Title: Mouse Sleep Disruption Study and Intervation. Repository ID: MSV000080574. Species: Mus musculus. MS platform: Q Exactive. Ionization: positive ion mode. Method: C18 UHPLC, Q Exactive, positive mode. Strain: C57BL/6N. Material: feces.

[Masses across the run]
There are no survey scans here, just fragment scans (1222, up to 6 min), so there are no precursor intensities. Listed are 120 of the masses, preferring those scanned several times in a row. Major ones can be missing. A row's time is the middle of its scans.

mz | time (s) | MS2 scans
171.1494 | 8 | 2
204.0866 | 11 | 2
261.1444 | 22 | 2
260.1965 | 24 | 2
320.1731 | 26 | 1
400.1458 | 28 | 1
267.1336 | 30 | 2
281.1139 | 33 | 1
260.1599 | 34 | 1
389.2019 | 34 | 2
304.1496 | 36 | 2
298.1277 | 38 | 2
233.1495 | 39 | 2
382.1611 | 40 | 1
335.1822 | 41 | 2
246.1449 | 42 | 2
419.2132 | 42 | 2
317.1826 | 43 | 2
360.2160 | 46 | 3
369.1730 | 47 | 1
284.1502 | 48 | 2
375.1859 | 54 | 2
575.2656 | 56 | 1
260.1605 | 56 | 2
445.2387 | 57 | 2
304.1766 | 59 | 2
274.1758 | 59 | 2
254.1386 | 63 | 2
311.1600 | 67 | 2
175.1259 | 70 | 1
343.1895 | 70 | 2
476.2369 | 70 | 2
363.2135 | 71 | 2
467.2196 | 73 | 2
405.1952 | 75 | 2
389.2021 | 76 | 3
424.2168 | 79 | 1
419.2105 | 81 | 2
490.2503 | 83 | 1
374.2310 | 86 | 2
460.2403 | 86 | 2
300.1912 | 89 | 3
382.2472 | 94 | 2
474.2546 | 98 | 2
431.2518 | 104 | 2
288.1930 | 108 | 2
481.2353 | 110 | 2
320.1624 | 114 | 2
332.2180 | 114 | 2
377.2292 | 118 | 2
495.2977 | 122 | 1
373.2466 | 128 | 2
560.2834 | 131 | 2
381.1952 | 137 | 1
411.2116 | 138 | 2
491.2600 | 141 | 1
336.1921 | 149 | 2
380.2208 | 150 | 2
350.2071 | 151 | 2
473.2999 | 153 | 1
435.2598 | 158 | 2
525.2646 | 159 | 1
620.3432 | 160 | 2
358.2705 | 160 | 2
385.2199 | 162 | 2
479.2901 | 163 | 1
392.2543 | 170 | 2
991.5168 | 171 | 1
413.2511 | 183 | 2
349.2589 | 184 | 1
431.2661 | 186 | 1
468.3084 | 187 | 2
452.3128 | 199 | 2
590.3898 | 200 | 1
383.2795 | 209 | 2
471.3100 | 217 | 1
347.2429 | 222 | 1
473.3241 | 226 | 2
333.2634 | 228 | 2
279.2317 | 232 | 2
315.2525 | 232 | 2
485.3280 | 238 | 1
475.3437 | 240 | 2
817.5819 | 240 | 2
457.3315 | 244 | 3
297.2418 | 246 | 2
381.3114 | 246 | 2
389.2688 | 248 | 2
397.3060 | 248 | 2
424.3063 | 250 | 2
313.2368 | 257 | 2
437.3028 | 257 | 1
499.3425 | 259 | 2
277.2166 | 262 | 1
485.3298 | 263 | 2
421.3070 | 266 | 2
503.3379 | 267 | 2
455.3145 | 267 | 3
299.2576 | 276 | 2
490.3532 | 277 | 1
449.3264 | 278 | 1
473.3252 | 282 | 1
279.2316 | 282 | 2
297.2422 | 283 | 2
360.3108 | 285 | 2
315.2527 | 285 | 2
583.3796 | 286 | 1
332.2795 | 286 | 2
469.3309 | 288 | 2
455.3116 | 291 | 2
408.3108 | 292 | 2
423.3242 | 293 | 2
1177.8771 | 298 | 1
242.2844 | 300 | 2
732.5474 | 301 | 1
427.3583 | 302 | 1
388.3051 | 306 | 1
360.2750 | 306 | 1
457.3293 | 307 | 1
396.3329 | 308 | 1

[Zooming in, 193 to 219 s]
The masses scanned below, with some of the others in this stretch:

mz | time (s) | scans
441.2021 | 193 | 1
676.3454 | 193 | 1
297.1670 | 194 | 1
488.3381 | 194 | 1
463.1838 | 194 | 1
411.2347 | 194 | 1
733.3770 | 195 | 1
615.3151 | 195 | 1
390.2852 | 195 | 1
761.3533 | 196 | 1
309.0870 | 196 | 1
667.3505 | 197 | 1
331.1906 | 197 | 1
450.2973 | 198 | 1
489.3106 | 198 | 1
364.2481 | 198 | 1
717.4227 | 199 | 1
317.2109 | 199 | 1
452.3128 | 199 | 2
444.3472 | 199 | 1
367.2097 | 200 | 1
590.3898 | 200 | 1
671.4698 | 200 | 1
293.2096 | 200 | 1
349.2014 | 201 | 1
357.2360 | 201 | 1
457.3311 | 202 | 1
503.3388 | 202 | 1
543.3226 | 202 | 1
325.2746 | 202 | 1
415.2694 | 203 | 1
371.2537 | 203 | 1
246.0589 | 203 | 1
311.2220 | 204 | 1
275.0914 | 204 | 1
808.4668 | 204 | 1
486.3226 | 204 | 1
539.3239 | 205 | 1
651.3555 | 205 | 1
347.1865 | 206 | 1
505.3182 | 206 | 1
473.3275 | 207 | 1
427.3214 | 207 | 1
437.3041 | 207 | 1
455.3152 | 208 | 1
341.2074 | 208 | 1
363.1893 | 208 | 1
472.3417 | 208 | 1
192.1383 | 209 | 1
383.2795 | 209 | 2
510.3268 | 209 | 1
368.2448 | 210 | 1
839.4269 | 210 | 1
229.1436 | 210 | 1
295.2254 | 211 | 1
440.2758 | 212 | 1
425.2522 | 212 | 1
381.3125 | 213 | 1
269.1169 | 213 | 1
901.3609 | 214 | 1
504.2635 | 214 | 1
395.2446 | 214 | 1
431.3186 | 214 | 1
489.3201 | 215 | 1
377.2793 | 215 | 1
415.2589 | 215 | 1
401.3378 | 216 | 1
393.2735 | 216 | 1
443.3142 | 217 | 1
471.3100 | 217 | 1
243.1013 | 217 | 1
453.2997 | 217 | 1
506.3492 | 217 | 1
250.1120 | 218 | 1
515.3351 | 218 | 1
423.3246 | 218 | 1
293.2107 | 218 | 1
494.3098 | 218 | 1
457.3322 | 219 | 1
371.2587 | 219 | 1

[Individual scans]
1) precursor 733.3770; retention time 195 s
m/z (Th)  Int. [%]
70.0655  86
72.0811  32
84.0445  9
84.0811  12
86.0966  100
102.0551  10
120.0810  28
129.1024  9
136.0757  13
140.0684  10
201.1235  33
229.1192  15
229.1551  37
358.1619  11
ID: Ion formula C35H53N6O11+; adduct and structure open.
Peaks: 70.0655 = C4H8N+; 72.0811 = C4H10N+; 84.0445 = C4H6NO+; 84.0811 = C5H10N+; 86.0966 = C5H12N+; 102.0551 = C4H8NO2+; 136.0757 = C8H10NO+; 201.1235 = C9H17N2O3+; 229.1551 = C11H21N2O3+; 358.1619 = C15H24N3O7+

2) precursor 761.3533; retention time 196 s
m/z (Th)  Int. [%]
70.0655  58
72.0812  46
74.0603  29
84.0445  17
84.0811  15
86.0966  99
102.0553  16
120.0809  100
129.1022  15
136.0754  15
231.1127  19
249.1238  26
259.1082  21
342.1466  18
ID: By mass alone: 102.0553 C4H8NO2+, 86.0966 C5H12N+, 84.0811 C5H10N+, 84.0445 C4H6NO+, 74.0603 C3H8NO+, 72.0812 C4H10N+, 70.0655 C4H8N+.

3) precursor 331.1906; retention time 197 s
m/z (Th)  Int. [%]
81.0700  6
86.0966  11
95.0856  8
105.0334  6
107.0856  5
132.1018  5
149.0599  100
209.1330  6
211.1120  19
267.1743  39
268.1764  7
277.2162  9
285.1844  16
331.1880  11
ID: Mass differences fit CH2O2 to 285.1844, CH2O2 + H2O to 267.1743. By mass alone: 107.0856 C8H11+, 95.0856 C7H11+, 86.0966 C5H12N+, 81.0700 C6H9+.

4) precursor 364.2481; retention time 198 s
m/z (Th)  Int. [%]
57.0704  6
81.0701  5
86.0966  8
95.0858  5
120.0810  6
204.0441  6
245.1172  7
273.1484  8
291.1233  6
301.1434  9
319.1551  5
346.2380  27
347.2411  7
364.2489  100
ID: Ion formula C21H34NO4+; adduct and structure open.
Peaks: 57.0704 = C4H9+; 81.0701 = C6H9+; 86.0966 = C5H12N+; 95.0858 = C7H11+; 346.2380 = C21H32NO3+ (H2O lost); 364.2489 = precursor

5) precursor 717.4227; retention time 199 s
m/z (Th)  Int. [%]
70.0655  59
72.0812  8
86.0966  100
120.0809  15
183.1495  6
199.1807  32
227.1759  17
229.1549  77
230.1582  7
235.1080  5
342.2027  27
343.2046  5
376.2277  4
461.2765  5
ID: C36H57N6O9+; most likely C36H56N6O9 as [M+H]+. No structure assigned.
Peaks: 70.0655 = C4H8N+; 72.0812 = C4H10N+; 86.0966 = C5H12N+; 183.1495 = C10H19N2O+; 199.1807 = C11H23N2O+; 227.1759 = C12H23N2O2+; 229.1549 = C11H21N2O3+; 235.1080 = C12H15N2O3+; 342.2027 = C16H28N3O5+

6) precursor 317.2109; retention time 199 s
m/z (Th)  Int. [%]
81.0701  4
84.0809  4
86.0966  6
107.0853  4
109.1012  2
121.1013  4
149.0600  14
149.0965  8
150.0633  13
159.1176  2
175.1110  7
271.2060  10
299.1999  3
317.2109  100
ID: Mass differences fit H2O to 299.1999, CH2O2 to 271.2060. By mass alone: 159.1176 C12H15+, 149.0965 C10H13O+, 121.1013 C9H13+, 109.1012 C8H13+, 107.0853 C8H11+, 86.0966 C5H12N+, 84.0809 C5H10N+, 81.0701 C6H9+.

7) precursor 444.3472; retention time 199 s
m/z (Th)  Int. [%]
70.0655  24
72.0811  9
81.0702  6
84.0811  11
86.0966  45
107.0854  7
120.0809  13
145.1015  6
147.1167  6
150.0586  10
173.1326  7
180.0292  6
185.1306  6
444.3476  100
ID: Ion formula probably C28H46NO3+.
Peaks: 70.0655 = C4H8N+; 72.0811 = C4H10N+; 81.0702 = C6H9+; 84.0811 = C5H10N+; 86.0966 = C5H12N+; 107.0854 = C8H11+; 145.1015 = C11H13+; 147.1167 = C11H15+; 173.1326 = C13H17+; 444.3476 = precursor

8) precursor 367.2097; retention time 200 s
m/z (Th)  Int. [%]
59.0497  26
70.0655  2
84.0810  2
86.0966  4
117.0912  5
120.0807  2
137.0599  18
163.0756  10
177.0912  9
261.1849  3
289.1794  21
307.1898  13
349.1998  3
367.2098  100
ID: Mass differences fit H2O to 349.1998, C2H4O2 to 307.1898. By mass alone: 117.0912 C6H13O2+, 86.0966 C5H12N+, 84.0810 C5H10N+, 70.0655 C4H8N+, 59.0497 C3H7O+.

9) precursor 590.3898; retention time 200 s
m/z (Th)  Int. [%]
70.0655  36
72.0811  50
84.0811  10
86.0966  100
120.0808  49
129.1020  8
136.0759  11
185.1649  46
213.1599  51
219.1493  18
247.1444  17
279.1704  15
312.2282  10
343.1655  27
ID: C31H52N5O6+; most likely C31H51N5O6 as [M+H]+. No structure assigned.
Peaks: 70.0655 = C4H8N+; 72.0811 = C4H10N+; 84.0811 = C5H10N+; 86.0966 = C5H12N+; 136.0759 = C8H10NO+; 185.1649 = C10H21N2O+; 213.1599 = C11H21N2O2+; 219.1493 = C13H19N2O+; 247.1444 = C14H19N2O2+; 279.1704 = C15H23N2O3+; 312.2282 = C16H30N3O3+; 343.1655 = C19H23N2O4+

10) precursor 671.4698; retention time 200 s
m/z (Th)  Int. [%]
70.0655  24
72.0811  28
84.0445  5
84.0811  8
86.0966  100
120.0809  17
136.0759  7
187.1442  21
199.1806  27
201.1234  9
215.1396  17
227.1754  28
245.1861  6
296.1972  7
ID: By mass alone: 86.0966 C5H12N+, 84.0811 C5H10N+, 84.0445 C4H6NO+, 72.0811 C4H10N+, 70.0655 C4H8N+.

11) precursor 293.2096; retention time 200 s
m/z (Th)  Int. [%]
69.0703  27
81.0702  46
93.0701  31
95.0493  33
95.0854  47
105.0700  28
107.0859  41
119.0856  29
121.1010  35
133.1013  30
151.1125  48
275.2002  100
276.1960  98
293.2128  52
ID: Mass differences fit H2O to 275.2002. By mass alone: 133.1013 C10H13+, 121.1010 C9H13+, 119.0856 C9H11+, 107.0859 C8H11+, 105.0700 C8H9+, 95.0854 C7H11+, 93.0701 C7H9+, 81.0702 C6H9+, 69.0703 C5H9+.

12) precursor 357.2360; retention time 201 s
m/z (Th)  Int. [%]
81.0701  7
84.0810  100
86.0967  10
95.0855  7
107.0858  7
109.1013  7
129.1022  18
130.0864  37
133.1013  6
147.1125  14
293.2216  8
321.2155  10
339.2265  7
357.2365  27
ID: C18H33N2O5+; most likely C18H32N2O5 as [M+H]+. No structure assigned.
Peaks: 81.0701 = C6H9+; 84.0810 = C5H10N+; 86.0967 = C5H12N+; 95.0855 = C7H11+; 107.0858 = C8H11+; 109.1013 = C8H13+; 133.1013 = C10H13+; 147.1125 = C6H15N2O2+; 293.2216 = C17H29N2O2+ (CH2O2 + H2O lost); 339.2265 = C18H31N2O4+ (H2O lost); 357.2365 = precursor

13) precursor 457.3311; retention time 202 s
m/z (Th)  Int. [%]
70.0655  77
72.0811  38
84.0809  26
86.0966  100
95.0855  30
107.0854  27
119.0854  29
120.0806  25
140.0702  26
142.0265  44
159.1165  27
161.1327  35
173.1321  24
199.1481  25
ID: By mass alone: 173.1321 C13H17+, 161.1327 C12H17+, 159.1165 C12H15+, 119.0854 C9H11+, 107.0854 C8H11+, 95.0855 C7H11+, 86.0966 C5H12N+, 84.0809 C5H10N+, 72.0811 C4H10N+, 70.0655 C4H8N+.

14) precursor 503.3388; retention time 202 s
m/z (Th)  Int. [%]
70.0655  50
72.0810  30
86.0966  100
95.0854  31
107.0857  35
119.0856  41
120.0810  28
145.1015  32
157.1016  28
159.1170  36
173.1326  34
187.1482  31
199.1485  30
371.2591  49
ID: By mass alone: 173.1326 C13H17+, 159.1170 C12H15+, 157.1016 C12H13+, 145.1015 C11H13+, 119.0856 C9H11+, 107.0857 C8H11+, 95.0854 C7H11+, 86.0966 C5H12N+, 72.0810 C4H10N+, 70.0655 C4H8N+.

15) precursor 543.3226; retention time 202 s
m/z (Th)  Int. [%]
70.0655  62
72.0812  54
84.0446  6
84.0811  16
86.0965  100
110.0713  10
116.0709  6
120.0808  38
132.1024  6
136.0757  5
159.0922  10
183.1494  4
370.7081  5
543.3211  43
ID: Candidate ion formulas, none certain: C34H43N2O4+, score 0.09. By mass alone: 159.0922 C10H11N2+, 132.1024 C6H14NO2+, 116.0709 C5H10NO2+, 86.0965 C5H12N+, 84.0811 C5H10N+, 84.0446 C4H6NO+, 72.0812 C4H10N+, 70.0655 C4H8N+.

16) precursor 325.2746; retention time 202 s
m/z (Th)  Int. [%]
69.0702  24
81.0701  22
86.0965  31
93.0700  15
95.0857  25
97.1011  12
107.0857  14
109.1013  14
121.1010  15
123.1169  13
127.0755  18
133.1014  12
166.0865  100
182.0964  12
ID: By mass alone: 123.1169 C9H15+, 121.1010 C9H13+, 109.1013 C8H13+, 107.0857 C8H11+, 97.1011 C7H13+, 95.0857 C7H11+, 93.0700 C7H9+, 86.0965 C5H12N+, 81.0701 C6H9+, 69.0702 C5H9+.

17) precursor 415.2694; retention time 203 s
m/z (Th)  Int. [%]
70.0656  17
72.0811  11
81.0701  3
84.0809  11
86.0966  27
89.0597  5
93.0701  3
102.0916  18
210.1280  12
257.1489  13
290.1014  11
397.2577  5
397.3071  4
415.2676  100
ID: Candidate ion formulas, none certain: C23H35N4O3+, score 0.11. Mass differences fit H2O to 397.2577. By mass alone: 102.0916 C5H12NO+, 93.0701 C7H9+, 89.0597 C4H9O2+, 86.0966 C5H12N+, 84.0809 C5H10N+, 81.0701 C6H9+, 72.0811 C4H10N+, 70.0656 C4H8N+.

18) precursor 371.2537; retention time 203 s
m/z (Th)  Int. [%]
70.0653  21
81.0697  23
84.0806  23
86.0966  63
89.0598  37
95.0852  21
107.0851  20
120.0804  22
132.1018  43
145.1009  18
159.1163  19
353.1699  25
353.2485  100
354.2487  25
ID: By mass alone: 159.1163 C12H15+, 145.1009 C11H13+, 107.0851 C8H11+, 95.0852 C7H11+, 89.0598 C4H9O2+, 86.0966 C5H12N+, 84.0806 C5H10N+, 81.0697 C6H9+, 70.0653 C4H8N+.

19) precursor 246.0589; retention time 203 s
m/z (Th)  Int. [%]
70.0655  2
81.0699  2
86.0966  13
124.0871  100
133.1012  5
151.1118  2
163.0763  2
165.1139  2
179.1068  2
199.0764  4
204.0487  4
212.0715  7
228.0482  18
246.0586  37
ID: C13H12NO2S+; most likely C13H11NO2S as [M+H]+. No structure assigned.

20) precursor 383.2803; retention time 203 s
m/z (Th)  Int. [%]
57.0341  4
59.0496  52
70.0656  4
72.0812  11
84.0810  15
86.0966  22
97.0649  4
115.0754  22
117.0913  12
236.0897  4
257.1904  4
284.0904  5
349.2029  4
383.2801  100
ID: By mass alone: 117.0913 C6H13O2+, 86.0966 C5H12N+, 84.0810 C5H10N+, 72.0812 C4H10N+, 70.0656 C4H8N+, 59.0496 C3H7O+, 57.0341 C3H5O+.

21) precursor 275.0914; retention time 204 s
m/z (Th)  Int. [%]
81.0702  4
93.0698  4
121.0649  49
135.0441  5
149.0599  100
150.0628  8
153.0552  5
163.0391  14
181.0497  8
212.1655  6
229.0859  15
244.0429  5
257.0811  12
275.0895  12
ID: C15H15O5+; most likely C15H14O5 as [M+H]+. No structure assigned.
Peaks: 121.0649 = C8H9O+; 135.0441 = C8H7O2+; 149.0599 = C9H9O2+; 153.0552 = C8H9O3+; 163.0391 = C9H7O3+; 181.0497 = C9H9O4+ (C6H6O lost); 229.0859 = C14H13O3+ (CH2O2 lost); 257.0811 = C15H13O4+ (H2O lost); 275.0895 = precursor
Candidates for C15H14O5 [M+H]+, with the chance of each: 6'-Hydroxy-O-desmethylangolensin, CC(C(=O)c1c(O)cc(O)cc1O)c1ccc(O)cc1, p=0.27; 3'-Hydroxy-O-desmethylangolensin, CC(C(=O)c1ccc(O)c(O)c1O)c1ccc(O)cc1, p=0.17; 5'-Hydroxy-O-desmethylangolensin, CC(C(=O)c1cc(O)c(O)cc1O)c1ccc(O)cc1, p=0.14; 2,5-dihydroxy-4-[1-(4-hydroxyphenyl)ethyl]benzoic acid, CC(c1ccc(O)cc1)c1cc(O)c(C(=O)O)cc1O, p=0.04; something else, p=0.38

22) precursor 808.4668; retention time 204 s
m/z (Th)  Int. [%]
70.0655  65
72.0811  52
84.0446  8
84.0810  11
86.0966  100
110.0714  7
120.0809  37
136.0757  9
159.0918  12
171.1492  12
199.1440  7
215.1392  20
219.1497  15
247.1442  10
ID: Ion formula probably C42H62N7O9+.
Peaks: 70.0655 = C4H8N+; 72.0811 = C4H10N+; 84.0446 = C4H6NO+; 84.0810 = C5H10N+; 86.0966 = C5H12N+; 110.0714 = C5H8N3+; 136.0757 = C8H10NO+; 159.0918 = C10H11N2+; 171.1492 = C9H19N2O+; 199.1440 = C10H19N2O2+; 215.1392 = C10H19N2O3+; 219.1497 = C13H19N2O+; 247.1442 = C14H19N2O2+

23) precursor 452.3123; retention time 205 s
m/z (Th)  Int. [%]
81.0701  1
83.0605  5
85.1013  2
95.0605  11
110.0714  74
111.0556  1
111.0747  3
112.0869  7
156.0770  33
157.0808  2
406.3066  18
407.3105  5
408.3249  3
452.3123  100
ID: C24H42N3O5+; most likely C24H41N3O5 as [M+H]+. No structure assigned. Class: Carboxylic acids and derivatives.
Peaks: 83.0605 = C4H7N2+; 95.0605 = C5H7N2+; 110.0714 = C5H8N3+; 112.0869 = C5H10N3+; 156.0770 = C6H10N3O2+; 406.3066 = C23H40N3O3+ (CH2O2 lost); 452.3123 = precursor
Candidates for C24H41N3O5 [M+H]+, with the chance of each: O=C(O)CCCCCCCCCCCCCCCCC(=O)NC(Cc1cnc[nH]1)C(=O)O (in silico), p=0.09; O=C(CCCCCCCC1OC1CCCCCCCCO)NC(Cc1cnc[nH]1)C(=O)O (in silico), p=0.05; something else, p=0.86

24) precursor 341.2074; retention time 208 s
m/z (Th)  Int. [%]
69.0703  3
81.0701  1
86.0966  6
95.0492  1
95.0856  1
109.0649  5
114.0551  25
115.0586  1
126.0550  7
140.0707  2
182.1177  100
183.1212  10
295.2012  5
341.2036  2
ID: Best formula C17H28N2O5 as [M+H]+; not identified further.
Peaks: 86.0966 = C5H12N+; 109.0649 = C7H9O+; 114.0551 = C5H8NO2+; 126.0550 = C6H8NO2+; 182.1177 = C10H16NO2+; 295.2012 = C16H27N2O3+ (CH2O2 lost); 341.2036 = precursor

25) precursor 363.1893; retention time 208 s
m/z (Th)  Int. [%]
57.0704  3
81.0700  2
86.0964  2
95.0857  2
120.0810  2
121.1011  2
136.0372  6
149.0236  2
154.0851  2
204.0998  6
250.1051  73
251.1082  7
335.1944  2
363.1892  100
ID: Appears at about the same time as scan 24, and the two masses fit one molecule, C17H28N2O5, as [M+H]+ there and [M+Na]+ here. The ion is then C17H28N2NaO5+.
Peaks: 57.0704 = C4H9+; 136.0372 = C5H7NNaO2+; 204.0998 = C10H15NNaO2+; 250.1051 = C11H17NNaO4+; 363.1892 = precursor

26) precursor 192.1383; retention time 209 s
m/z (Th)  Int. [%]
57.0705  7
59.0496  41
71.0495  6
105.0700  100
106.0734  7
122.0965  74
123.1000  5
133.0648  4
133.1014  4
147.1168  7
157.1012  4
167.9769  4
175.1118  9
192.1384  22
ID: C12H18NO+; most likely C12H17NO as [M+H]+. No structure assigned.
Peaks: 57.0705 = C4H9+; 59.0496 = C3H7O+; 71.0495 = C4H7O+; 105.0700 = C8H9+ (C4H9NO lost); 122.0965 = C8H12N+ (C4H6O lost); 133.1014 = C10H13+ (C2H5NO lost); 147.1168 = C11H15+ (CH3NO lost); 175.1118 = C12H15O+ (NH3 lost); 192.1384 = precursor
Candidates for C12H17NO [M+H]+, with the chance of each: N-Phenethylisobutyramide, CC(C)C(=O)NCCc1ccccc1, p=0.24; C4 0 N-Acyl 2-phenylethylamine, CCCC(=O)NCCc1ccccc1, p=0.13; something else, p=0.63

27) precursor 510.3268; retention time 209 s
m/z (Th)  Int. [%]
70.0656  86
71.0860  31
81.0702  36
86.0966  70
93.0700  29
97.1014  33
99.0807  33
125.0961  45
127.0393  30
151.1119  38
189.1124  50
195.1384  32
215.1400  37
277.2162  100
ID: Ion formula C24H48NO10+; adduct and structure open.
Peaks: 71.0860 = C5H11+; 81.0702 = C6H9+; 93.0700 = C7H9+; 97.1014 = C7H13+; 99.0807 = C6H11O+; 125.0961 = C8H13O+; 127.0393 = C6H7O3+; 151.1119 = C10H15O+; 189.1124 = C9H17O4+; 195.1384 = C12H19O2+; 277.2162 = C18H29O2+

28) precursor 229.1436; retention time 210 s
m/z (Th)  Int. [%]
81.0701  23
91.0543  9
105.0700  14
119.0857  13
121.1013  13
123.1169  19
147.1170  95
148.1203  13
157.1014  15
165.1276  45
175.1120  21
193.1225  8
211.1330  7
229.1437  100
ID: [M+H]+ of C12H20O4. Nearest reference: FA 12:2;O2; the fit is partial. Only the carbons, unsaturation and extra oxygens of the chain are known.
Peaks: 81.0701 = C6H9+; 91.0543 = C7H7+; 105.0700 = C8H9+; 119.0857 = C9H11+; 121.1013 = C9H13+; 123.1169 = C9H15+; 147.1170 = C11H15+; 157.1014 = C12H13+; 165.1276 = C11H17O+ (CH2O2 + H2O lost); 175.1120 = C12H15O+ (3 H2O lost); 193.1225 = C12H17O2+ (2 H2O lost); 229.1437 = precursor

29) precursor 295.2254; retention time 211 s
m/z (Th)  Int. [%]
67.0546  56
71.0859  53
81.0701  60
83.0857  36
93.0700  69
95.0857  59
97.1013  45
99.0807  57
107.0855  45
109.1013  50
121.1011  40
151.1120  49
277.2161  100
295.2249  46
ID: FA 18:3;O, C18H30O3, [M+H]+ (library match).
Peaks: 67.0546 = C5H7+; 71.0859 = C5H11+; 81.0701 = C6H9+; 83.0857 = C6H11+; 93.0700 = C7H9+; 95.0857 = C7H11+; 97.1013 = C7H13+; 99.0807 = C6H11O+; 107.0855 = C8H11+; 109.1013 = C8H13+; 121.1011 = C9H13+; 151.1120 = C10H15O+; 277.2161 = C18H29O2+ (H2O lost); 295.2249 = precursor

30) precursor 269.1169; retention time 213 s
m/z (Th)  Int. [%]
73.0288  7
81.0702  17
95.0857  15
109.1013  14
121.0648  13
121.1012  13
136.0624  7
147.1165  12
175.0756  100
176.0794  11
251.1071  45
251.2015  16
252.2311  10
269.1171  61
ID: Ion formula probably C17H17O3+.
Peaks: 73.0288 = C3H5O2+; 81.0702 = C6H9+; 95.0857 = C7H11+; 121.0648 = C8H9O+; 121.1012 = C9H13+; 175.0756 = C11H11O2+ (C6H6O lost); 251.1071 = C17H15O2+ (H2O lost); 269.1171 = precursor

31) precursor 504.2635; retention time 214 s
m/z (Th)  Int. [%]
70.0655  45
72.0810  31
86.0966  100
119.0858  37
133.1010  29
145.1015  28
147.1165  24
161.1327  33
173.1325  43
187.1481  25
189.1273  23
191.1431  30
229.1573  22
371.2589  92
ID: Ion formula C24H42NO8S+; adduct and structure open.
Peaks: 119.0858 = C9H11+; 133.1010 = C10H13+; 145.1015 = C11H13+; 147.1165 = C11H15+; 161.1327 = C12H17+; 173.1325 = C13H17+; 187.1481 = C14H19+; 189.1273 = C13H17O+; 191.1431 = C13H19O+

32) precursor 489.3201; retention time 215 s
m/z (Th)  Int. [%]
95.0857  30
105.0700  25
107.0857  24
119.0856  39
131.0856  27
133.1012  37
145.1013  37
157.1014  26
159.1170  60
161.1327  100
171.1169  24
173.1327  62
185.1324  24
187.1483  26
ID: Level 3: related to the [M+H-H2O]+ ion of Arjungenin, CC1(C)CCC2(C(=O)O)CCC3(C)C(=CCC4C5(C)CC(O)C(O)C(C)(CO)C5CCC43C)C2C1O, with +O -CH2 (+1.9793 Da). (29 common, 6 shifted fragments) Ion formula C29H45O6+. The scaffold is a hypothesis.
Peaks: 95.0857 = C7H11+; 105.0700 = C8H9+; 119.0856 = C9H11+; 131.0856 = C10H11+; 133.1012 = C10H13+; 145.1013 = C11H13+; 157.1014 = C12H13+; 159.1170 = C12H15+; 161.1327 = C12H17+; 171.1169 = C13H15+; 173.1327 = C13H17+; 185.1324 = C14H17+; 187.1483 = C14H19+

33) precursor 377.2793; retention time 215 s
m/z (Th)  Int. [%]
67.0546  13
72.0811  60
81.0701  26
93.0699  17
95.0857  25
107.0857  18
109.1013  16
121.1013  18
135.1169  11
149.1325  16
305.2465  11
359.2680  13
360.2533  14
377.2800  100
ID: Ion formula probably C22H37N2O3+.
Peaks: 67.0546 = C5H7+; 72.0811 = C4H10N+; 81.0701 = C6H9+; 93.0699 = C7H9+; 95.0857 = C7H11+; 107.0857 = C8H11+; 109.1013 = C8H13+; 121.1013 = C9H13+; 135.1169 = C10H15+; 149.1325 = C11H17+; 305.2465 = C20H33O2+ (C2H4N2O lost); 359.2680 = C22H35N2O2+ (H2O lost); 360.2533 = C22H34NO3+ (NH3 lost); 377.2800 = precursor

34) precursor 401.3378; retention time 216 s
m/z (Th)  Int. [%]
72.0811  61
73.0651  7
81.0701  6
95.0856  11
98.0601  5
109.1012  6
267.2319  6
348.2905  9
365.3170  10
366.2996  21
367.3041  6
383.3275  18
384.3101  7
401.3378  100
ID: C22H45N2O4+; most likely C22H44N2O4 as [M+H]+. No structure assigned.
Peaks: 72.0811 = C4H10N+; 73.0651 = C4H9O+; 81.0701 = C6H9+; 95.0856 = C7H11+; 98.0601 = C5H8NO+; 109.1012 = C8H13+; 267.2319 = C17H31O2+; 348.2905 = C22H38NO2+ (2 H2O + NH3 lost); 365.3170 = C22H41N2O2+ (2 H2O lost); 366.2996 = C22H40NO3+ (H2O + NH3 lost); 383.3275 = C22H43N2O3+ (H2O lost); 384.3101 = C22H42NO4+ (NH3 lost); 401.3378 = precursor

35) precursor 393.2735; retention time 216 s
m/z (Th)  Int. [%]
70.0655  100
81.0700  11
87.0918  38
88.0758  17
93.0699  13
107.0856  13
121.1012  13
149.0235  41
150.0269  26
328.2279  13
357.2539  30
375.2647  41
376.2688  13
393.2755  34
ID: C22H37N2O4+; most likely C22H36N2O4 as [M+H]+. No structure assigned.
Peaks: 70.0655 = C4H8N+; 81.0700 = C6H9+; 87.0918 = C4H11N2+; 88.0758 = C4H10NO+; 93.0699 = C7H9+; 107.0856 = C8H11+; 121.1012 = C9H13+; 149.0235 = C8H5O3+; 328.2279 = C21H30NO2+; 357.2539 = C22H33N2O2+ (2 H2O lost); 375.2647 = C22H35N2O3+ (H2O lost); 393.2755 = precursor

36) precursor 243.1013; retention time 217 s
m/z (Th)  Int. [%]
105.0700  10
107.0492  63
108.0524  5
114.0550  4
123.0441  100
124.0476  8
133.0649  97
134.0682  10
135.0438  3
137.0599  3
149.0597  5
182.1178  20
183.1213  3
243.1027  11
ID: C15H14O3, seen as [M+H]+. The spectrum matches Equol, Oc1ccc(C2COc3cc(O)ccc3C2)cc1 (MSI level 2).
Peaks: 105.0700 = C8H9+; 107.0492 = C7H7O+ hydroxybenzyl; 123.0441 = C7H7O2+; 133.0649 = C9H9O+; 135.0438 = C8H7O2+; 137.0599 = C8H9O2+; 149.0597 = C9H9O2+ (piece *C1COc2cc(O)ccc2C1); 243.1027 = precursor

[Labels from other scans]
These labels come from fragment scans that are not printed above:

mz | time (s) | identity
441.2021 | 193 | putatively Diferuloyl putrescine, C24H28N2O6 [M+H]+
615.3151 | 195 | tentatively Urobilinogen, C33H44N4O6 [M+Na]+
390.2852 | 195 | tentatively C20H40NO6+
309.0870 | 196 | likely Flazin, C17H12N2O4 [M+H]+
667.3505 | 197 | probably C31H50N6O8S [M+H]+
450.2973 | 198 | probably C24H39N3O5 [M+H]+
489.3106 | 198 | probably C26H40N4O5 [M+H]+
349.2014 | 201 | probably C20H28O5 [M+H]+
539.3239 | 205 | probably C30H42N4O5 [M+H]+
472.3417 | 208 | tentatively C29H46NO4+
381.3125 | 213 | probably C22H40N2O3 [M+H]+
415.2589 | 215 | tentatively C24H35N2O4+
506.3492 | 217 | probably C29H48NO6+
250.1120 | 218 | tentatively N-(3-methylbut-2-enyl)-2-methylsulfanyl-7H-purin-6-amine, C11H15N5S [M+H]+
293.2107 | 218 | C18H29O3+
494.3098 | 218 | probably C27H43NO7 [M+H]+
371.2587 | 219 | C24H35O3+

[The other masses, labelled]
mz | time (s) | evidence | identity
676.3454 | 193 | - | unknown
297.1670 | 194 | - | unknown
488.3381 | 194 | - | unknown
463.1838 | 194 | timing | probably [M+Na]+ of the molecule that gives 441.2021 (putatively Diferuloyl putrescine)
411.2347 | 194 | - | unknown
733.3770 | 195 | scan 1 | C35H53N6O11+
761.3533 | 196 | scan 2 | unknown
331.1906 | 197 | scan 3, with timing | probably [M+H-H2O]+ of the molecule that gives 349.2014 (C20H28O5)
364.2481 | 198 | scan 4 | C21H34NO4+
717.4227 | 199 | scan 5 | probably C36H56N6O9 [M+H]+
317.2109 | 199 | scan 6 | unknown
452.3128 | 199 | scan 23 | probably C24H41N3O5 [M+H]+
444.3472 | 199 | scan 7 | tentatively C28H46NO3+
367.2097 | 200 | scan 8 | unknown
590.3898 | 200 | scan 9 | probably C31H51N5O6 [M+H]+
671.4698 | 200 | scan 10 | unknown
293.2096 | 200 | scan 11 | unknown
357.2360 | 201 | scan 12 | probably C18H32N2O5 [M+H]+
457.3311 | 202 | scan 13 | unknown
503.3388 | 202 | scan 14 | unknown
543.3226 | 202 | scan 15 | unknown
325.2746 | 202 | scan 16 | unknown
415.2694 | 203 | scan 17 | unknown
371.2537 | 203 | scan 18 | unknown
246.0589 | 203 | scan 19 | probably C13H11NO2S [M+H]+
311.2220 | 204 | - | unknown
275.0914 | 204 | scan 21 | probably C15H14O5 [M+H]+
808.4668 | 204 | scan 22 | tentatively C42H62N7O9+
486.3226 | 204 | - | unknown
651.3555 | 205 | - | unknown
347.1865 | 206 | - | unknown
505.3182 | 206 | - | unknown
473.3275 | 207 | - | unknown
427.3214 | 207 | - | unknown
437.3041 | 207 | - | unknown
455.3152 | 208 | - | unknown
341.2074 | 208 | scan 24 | probably C17H28N2O5 [M+H]+
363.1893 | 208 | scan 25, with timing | probably [M+Na]+ of the molecule that gives 341.2074 (C17H28N2O5)
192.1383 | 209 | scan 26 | probably C12H17NO [M+H]+
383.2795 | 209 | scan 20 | unknown
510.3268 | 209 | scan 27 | C24H48NO10+
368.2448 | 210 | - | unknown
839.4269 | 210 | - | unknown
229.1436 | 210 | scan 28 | tentatively FA 12:2;O2 or an isomer, C12H20O4 [M+H]+
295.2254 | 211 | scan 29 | putatively FA 18:3;O, C18H30O3 [M+H]+
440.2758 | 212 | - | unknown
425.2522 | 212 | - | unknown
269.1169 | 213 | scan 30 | tentatively C17H17O3+
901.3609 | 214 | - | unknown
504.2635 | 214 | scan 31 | C24H42NO8S+
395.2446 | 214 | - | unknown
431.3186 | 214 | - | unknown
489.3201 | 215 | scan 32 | C29H45O6+
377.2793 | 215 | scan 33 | tentatively C22H37N2O3+
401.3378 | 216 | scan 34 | probably C22H44N2O4 [M+H]+
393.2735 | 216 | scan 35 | probably C22H36N2O4 [M+H]+
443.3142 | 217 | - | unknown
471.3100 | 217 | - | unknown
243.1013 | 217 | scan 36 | putatively Equol, C15H14O3 [M+H]+
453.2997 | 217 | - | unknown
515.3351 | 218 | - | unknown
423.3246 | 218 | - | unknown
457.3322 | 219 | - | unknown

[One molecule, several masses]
- At 193 s, 2 masses probably come from one molecule, putatively Diferuloyl putrescine (C24H28N2O6): 441.2021 [M+H]+ and 463.1838 [M+Na]+.
- At 201 s, 2 masses probably come from one molecule, C20H28O5: 349.2014 [M+H]+ and 331.1906 [M+H-H2O]+.
- At 208 s, 2 masses probably come from one molecule, C17H28N2O5: 341.2074 [M+H]+ and 363.1893 [M+Na]+.